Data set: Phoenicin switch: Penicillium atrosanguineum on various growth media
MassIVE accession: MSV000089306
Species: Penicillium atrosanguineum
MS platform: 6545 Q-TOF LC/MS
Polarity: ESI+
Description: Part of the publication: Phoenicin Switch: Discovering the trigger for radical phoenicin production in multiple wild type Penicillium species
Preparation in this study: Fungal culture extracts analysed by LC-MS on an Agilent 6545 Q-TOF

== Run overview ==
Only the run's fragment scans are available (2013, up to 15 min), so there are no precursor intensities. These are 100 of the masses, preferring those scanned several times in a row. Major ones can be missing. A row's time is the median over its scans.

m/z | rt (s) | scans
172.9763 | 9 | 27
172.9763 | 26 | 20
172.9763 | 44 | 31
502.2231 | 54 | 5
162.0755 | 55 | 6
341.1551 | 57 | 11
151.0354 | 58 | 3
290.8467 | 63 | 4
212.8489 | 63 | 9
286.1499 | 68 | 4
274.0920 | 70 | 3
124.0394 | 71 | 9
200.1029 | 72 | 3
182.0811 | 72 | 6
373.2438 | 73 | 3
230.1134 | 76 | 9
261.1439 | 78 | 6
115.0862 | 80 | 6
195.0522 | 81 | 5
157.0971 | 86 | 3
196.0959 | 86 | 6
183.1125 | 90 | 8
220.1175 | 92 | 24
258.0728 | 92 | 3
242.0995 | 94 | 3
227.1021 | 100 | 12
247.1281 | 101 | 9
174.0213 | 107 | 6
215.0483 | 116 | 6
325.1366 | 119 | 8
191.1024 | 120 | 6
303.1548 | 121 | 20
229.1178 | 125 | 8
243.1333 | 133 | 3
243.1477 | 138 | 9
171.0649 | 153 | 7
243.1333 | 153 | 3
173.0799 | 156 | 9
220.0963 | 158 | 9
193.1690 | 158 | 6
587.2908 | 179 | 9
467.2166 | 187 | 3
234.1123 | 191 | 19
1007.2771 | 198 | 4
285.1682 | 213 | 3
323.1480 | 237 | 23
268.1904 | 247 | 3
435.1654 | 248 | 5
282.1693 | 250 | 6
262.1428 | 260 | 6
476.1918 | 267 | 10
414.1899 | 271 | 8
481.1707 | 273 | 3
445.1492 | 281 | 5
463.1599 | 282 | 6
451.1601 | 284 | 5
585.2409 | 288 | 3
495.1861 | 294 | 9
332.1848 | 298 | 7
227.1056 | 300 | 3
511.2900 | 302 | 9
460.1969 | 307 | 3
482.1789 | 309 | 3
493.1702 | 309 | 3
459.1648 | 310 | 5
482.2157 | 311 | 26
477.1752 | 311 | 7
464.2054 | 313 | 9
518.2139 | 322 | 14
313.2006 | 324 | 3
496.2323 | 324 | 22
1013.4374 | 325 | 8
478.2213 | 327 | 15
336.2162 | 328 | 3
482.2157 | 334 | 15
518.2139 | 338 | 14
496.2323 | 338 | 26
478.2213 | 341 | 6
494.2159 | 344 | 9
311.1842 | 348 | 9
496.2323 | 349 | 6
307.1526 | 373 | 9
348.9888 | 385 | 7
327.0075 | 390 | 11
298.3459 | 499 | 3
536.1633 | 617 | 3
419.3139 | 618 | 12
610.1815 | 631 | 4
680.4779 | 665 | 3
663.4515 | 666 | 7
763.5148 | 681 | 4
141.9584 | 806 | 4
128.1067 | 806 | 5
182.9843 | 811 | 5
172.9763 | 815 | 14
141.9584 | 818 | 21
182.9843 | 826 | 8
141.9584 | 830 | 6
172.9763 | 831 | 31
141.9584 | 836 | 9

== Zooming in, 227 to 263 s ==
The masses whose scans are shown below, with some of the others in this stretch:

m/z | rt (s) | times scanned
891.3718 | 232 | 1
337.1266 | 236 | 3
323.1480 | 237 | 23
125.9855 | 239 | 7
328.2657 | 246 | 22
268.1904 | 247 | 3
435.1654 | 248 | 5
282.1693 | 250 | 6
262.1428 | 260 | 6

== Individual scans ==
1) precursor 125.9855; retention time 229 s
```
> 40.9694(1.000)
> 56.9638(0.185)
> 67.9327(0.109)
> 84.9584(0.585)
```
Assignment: Reads as inorganic or metal-containing ion.

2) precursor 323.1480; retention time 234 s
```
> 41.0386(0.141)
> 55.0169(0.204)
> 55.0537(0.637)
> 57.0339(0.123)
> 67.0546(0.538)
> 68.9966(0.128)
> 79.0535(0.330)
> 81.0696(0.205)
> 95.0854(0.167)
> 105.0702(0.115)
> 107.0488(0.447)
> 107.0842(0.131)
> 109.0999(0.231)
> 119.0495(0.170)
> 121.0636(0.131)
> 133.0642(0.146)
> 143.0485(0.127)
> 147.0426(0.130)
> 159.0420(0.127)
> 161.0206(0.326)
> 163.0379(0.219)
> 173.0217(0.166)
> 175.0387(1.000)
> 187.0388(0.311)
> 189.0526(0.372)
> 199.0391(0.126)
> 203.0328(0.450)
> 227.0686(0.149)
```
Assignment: Reads as metal adduct ion.

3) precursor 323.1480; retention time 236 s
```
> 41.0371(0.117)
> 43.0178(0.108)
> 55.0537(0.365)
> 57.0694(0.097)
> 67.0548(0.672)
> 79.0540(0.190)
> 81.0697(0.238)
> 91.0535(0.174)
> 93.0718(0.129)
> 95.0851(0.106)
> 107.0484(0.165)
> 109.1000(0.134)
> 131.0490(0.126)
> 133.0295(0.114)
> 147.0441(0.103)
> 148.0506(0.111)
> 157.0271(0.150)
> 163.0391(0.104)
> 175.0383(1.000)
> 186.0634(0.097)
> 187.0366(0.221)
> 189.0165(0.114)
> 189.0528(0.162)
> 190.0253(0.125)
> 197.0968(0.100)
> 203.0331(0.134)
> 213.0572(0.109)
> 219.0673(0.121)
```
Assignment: Reads as metal adduct ion.

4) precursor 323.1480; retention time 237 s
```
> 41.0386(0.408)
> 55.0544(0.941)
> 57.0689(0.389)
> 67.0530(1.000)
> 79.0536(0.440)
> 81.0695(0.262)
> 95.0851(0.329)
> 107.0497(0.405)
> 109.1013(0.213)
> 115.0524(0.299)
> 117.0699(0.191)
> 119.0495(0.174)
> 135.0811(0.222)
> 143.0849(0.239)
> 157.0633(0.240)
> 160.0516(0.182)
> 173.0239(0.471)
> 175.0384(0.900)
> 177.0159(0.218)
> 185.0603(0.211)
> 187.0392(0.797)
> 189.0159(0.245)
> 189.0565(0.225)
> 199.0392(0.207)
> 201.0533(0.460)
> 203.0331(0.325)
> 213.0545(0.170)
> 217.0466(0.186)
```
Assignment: C17H23O6+; most likely C17H22O6 as [M+H]+. No structure assigned. A better scan would help confirm this.
Peak formulas, by exact mass: 41.0386 C3H5+ | 55.0544 C4H7+ | 57.0689 C4H9+ | 79.0536 C6H7+ | 81.0695 C6H9+ | 95.0851 C7H11+ | 107.0497 C7H7O+ | 109.1013 C8H13+ | 117.0699 C9H9+ | 119.0495 C8H7O+ | 143.0849 C11H11+ | 160.0516 C10H8O2+• | 175.0384 C10H7O3+

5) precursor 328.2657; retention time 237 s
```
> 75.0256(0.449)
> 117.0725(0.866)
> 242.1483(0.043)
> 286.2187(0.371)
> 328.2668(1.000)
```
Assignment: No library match. Tentative formulas, best first: C19H38NOS+ 0.36. Losses from the precursor: C3H6 to 286.2187.

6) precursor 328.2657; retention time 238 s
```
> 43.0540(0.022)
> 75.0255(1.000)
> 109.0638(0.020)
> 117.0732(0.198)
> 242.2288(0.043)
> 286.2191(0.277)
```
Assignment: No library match. Tentative formulas, best first: C19H38NOS+ 0.38. Losses from the precursor: C3H6 to 286.2191.

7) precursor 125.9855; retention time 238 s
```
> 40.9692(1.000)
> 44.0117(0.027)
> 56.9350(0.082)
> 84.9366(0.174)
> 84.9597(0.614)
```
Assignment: Reads as inorganic or metal-containing ion. A better scan would help confirm this.

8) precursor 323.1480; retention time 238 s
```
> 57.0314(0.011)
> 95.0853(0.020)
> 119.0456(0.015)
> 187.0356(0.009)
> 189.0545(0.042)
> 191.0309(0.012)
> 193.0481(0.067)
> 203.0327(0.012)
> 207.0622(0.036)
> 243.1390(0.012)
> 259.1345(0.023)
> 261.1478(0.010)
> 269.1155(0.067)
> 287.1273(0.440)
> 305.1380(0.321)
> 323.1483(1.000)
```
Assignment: C17H23O6+; most likely C17H22O6 as [M+H]+. No structure assigned.
Peak formulas, by exact mass: 95.0853 C7H11+ | 189.0545 C11H9O3+ | 193.0481 C10H9O4+ | 269.1155 C17H17O3+ loss of 3 H2O | 287.1273 C17H19O4+ loss of 2 H2O | 305.1380 C17H21O5+ loss of H2O | 323.1483 C17H23O6+ precursor

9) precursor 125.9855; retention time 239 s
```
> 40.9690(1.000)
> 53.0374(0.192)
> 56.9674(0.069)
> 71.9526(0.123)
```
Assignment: Reads as inorganic or metal-containing ion.

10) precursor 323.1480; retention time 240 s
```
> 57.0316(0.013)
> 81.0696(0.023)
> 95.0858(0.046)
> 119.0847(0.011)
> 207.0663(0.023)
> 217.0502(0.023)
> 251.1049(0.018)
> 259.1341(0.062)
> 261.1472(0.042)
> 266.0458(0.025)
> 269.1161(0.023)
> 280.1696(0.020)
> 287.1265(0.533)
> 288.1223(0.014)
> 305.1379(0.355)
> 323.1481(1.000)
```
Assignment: C17H23O6+; most likely C17H22O6 as [M+H]+. No structure assigned.
Peak formulas, by exact mass: 81.0696 C6H9+ | 95.0858 C7H11+ | 261.1472 C16H21O3+ loss of CH2O3 | 269.1161 C17H17O3+ loss of 3 H2O | 287.1265 C17H19O4+ loss of 2 H2O | 305.1379 C17H21O5+ loss of H2O | 323.1481 C17H23O6+ precursor

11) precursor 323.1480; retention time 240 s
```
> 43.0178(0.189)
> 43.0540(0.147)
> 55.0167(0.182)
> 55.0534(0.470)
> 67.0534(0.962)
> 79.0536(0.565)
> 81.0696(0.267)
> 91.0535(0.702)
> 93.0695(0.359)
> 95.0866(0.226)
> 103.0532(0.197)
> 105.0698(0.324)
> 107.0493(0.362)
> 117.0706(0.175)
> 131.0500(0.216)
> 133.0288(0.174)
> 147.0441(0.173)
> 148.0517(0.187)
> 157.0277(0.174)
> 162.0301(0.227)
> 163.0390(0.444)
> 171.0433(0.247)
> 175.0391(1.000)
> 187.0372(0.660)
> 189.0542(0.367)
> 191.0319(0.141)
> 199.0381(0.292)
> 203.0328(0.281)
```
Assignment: Reads as metal adduct ion.

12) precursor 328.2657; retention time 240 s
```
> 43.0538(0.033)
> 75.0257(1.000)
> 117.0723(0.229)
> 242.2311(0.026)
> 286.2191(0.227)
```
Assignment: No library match. Tentative formulas, best first: C19H38NOS+ 0.38. Losses from the precursor: C3H6 to 286.2191.

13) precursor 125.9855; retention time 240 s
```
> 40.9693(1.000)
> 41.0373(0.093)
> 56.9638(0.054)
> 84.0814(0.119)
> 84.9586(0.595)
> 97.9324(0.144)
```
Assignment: Reads as inorganic or metal-containing ion.

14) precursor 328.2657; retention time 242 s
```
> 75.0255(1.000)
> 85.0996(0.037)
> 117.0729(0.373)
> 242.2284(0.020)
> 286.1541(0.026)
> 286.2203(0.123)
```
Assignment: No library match. Tentative formulas, best first: C19H38NOS+ 0.39. Losses from the precursor: C3H6 to 286.2203.

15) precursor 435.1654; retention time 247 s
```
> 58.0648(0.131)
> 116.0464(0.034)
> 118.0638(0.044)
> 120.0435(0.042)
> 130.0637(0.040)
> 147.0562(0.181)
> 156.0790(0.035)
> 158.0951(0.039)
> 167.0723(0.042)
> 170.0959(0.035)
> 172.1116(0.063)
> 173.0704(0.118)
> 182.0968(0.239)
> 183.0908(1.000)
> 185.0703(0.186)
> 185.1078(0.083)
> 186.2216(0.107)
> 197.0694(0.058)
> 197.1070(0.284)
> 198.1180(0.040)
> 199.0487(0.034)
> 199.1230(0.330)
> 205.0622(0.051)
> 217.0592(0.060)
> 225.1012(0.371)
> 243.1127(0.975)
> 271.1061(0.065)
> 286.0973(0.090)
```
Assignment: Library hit: Tryptoquivaline Q; C23H22N4O5; [M+H]+; c12ccccc1C(O)(CC(C(=O)O)n1cnc3ccccc3c1=O)C1NC(C)(C)C(=O)N21. Belongs to Organoheterocyclic compounds / Diazanaphthalenes.
Peak formulas, by exact mass: 58.0648 C3H8N+ | 120.0435 C7H6NO+ | 158.0951 C11H12N+ | 173.0704 C10H9N2O+ | 182.0968 C13H12N+ | 183.0908 C12H11N2+ | 185.0703 C11H9N2O+ | 185.1078 C12H13N2+ | 197.1070 C13H13N2+ | 199.1230 C13H15N2+ | 217.0592 C11H9N2O3+ from *CC(C(=O)O)n1cnc2ccccc2c1=O | 225.1012 C14H13N2O+ | 243.1127 C14H15N2O2+ | 271.1061 C15H15N2O3+ | 286.0973 C18H12N3O+

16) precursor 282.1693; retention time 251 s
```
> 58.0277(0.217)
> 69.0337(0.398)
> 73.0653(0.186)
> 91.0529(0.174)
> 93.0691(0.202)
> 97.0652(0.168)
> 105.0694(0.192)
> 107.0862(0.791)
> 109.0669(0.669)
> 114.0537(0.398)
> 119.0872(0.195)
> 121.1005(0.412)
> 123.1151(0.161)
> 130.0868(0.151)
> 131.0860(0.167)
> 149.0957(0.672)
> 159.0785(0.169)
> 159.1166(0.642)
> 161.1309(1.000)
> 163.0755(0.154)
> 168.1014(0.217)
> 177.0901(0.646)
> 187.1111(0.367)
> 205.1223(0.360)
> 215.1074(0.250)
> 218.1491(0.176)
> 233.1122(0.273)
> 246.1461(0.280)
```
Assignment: The ion is C15H24NO4+.
Peak formulas, by exact mass: 58.0277 C2H4NO+ | 69.0337 C4H5O+ | 73.0653 C4H9O+ | 93.0691 C7H9+ | 97.0652 C6H9O+ | 105.0694 C8H9+ | 107.0862 C8H11+ | 114.0537 C5H8NO2+ | 121.1005 C9H13+ | 130.0868 C6H12NO2+ | 131.0860 C10H11+ | 149.0957 C10H13O+ | 159.1166 C12H15+ | 163.0755 C10H11O2+ | 168.1014 C9H14NO2+ | 177.0901 C11H13O2+ | 187.1111 C13H15O+ | 205.1223 C13H17O2+ loss of C2H7NO2

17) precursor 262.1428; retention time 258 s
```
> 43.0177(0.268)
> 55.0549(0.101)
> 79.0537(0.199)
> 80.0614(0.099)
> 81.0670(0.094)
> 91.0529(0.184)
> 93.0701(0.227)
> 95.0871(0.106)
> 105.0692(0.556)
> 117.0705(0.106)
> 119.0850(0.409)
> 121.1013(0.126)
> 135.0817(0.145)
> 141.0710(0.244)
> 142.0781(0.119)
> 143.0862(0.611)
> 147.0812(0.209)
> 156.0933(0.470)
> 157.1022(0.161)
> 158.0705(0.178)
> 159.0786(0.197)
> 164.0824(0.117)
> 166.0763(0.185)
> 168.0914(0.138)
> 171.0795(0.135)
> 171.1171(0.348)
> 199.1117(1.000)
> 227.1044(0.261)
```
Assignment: The ion is C15H20NO3+.
Peak formulas, by exact mass: 43.0177 C2H3O+ | 55.0549 C4H7+ | 79.0537 C6H7+ | 93.0701 C7H9+ | 105.0692 C8H9+ | 117.0705 C9H9+ | 119.0850 C9H11+ | 121.1013 C9H13+ | 142.0781 C11H10+• | 156.0933 C12H12+• | 164.0824 C10H12O2+• | 166.0763 C13H10+• | 171.0795 C12H11O+ loss of C3H9NO2 | 171.1171 C13H15+ loss of C2H5NO3 | 199.1117 C14H15O+ loss of CH5NO2

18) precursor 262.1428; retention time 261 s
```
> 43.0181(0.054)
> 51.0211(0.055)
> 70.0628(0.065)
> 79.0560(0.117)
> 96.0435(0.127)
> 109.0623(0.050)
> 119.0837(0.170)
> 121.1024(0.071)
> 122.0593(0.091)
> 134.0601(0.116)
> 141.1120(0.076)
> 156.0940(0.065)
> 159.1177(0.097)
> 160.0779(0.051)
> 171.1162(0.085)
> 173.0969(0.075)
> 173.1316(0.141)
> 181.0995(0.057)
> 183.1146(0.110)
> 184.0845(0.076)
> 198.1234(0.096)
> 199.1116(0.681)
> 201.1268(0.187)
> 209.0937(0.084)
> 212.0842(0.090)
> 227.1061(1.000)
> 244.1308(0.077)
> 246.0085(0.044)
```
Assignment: C15H20NO3+; most likely C15H19NO3 as [M+H]+. No structure assigned.
Peak formulas, by exact mass: 43.0181 C2H3O+ | 96.0435 C5H6NO+ | 122.0593 C7H8NO+ | 134.0601 C8H8NO+ | 171.1162 C13H15+ loss of C2H5NO3 | 173.1316 C13H17+ loss of C2H3NO3 | 199.1116 C14H15O+ loss of CH5NO2 | 201.1268 C14H17O+ loss of CH3NO2 | 227.1061 C15H15O2+ loss of H2O + NH3

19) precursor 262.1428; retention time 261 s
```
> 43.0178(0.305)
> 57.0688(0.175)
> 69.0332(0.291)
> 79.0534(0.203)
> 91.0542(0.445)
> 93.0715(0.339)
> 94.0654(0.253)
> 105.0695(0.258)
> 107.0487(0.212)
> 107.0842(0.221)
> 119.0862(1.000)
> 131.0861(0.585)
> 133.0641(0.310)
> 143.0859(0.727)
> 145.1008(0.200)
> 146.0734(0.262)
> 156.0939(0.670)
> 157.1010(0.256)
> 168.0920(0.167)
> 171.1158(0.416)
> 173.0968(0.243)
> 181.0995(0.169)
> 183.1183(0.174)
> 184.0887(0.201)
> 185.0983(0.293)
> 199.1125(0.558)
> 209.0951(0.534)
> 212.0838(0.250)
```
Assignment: C15H20NO3+; most likely C15H19NO3 as [M+H]+. No structure assigned. A better scan would help confirm this.
Peak formulas, by exact mass: 43.0178 C2H3O+ | 57.0688 C4H9+ | 69.0332 C4H5O+ | 79.0534 C6H7+ | 91.0542 C7H7+ | 94.0654 C6H8N+ | 105.0695 C8H9+ | 107.0487 C7H7O+ | 119.0862 C9H11+ | 131.0861 C10H11+ | 133.0641 C9H9O+ | 143.0859 C11H11+ | 145.1008 C11H13+ | 157.1010 C12H13+ | 168.0920 C13H12+• | 171.1158 C13H15+ loss of C2H5NO3 | 184.0887 C13H12O+• | 209.0951 C15H13O+ loss of 2 H2O + NH3

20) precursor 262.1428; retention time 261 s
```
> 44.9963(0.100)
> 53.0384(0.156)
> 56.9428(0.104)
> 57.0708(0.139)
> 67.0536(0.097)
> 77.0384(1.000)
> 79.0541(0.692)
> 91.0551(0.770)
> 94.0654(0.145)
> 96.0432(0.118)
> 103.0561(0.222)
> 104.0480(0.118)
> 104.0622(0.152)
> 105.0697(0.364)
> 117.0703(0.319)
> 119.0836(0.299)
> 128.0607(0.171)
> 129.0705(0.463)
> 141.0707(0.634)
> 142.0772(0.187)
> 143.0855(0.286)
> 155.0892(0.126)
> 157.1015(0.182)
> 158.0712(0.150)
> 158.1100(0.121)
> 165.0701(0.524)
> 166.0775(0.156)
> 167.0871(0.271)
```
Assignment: C15H20NO3+; most likely C15H19NO3 as [M+H]+. No structure assigned.
Peak formulas, by exact mass: 44.9963 CHO2+ | 53.0384 C4H5+ | 67.0536 C5H7+ | 77.0384 C6H5+ | 79.0541 C6H7+ | 94.0654 C6H8N+ | 96.0432 C5H6NO+ | 104.0622 C8H8+• | 105.0697 C8H9+ | 117.0703 C9H9+ | 128.0607 C10H8+• | 129.0705 C10H9+ | 142.0772 C11H10+• | 143.0855 C11H11+ | 157.1015 C12H13+ | 165.0701 C13H9+ | 166.0775 C13H10+•

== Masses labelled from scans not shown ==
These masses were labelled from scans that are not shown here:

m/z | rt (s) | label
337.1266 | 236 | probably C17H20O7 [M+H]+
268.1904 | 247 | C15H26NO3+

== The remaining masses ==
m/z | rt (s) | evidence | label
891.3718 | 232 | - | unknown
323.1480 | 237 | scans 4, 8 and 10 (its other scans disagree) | probably C17H22O6 [M+H]+
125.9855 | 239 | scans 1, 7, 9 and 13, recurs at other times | probably an inorganic or metal-containing ion (perhaps background, or a peak's tail)
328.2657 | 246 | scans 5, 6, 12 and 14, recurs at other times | unknown (perhaps background, or a peak's tail)
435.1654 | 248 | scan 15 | putatively Tryptoquivaline Q, C23H22N4O5 [M+H]+
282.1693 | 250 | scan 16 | C15H24NO4+
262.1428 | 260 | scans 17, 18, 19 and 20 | probably C15H19NO3 [M+H]+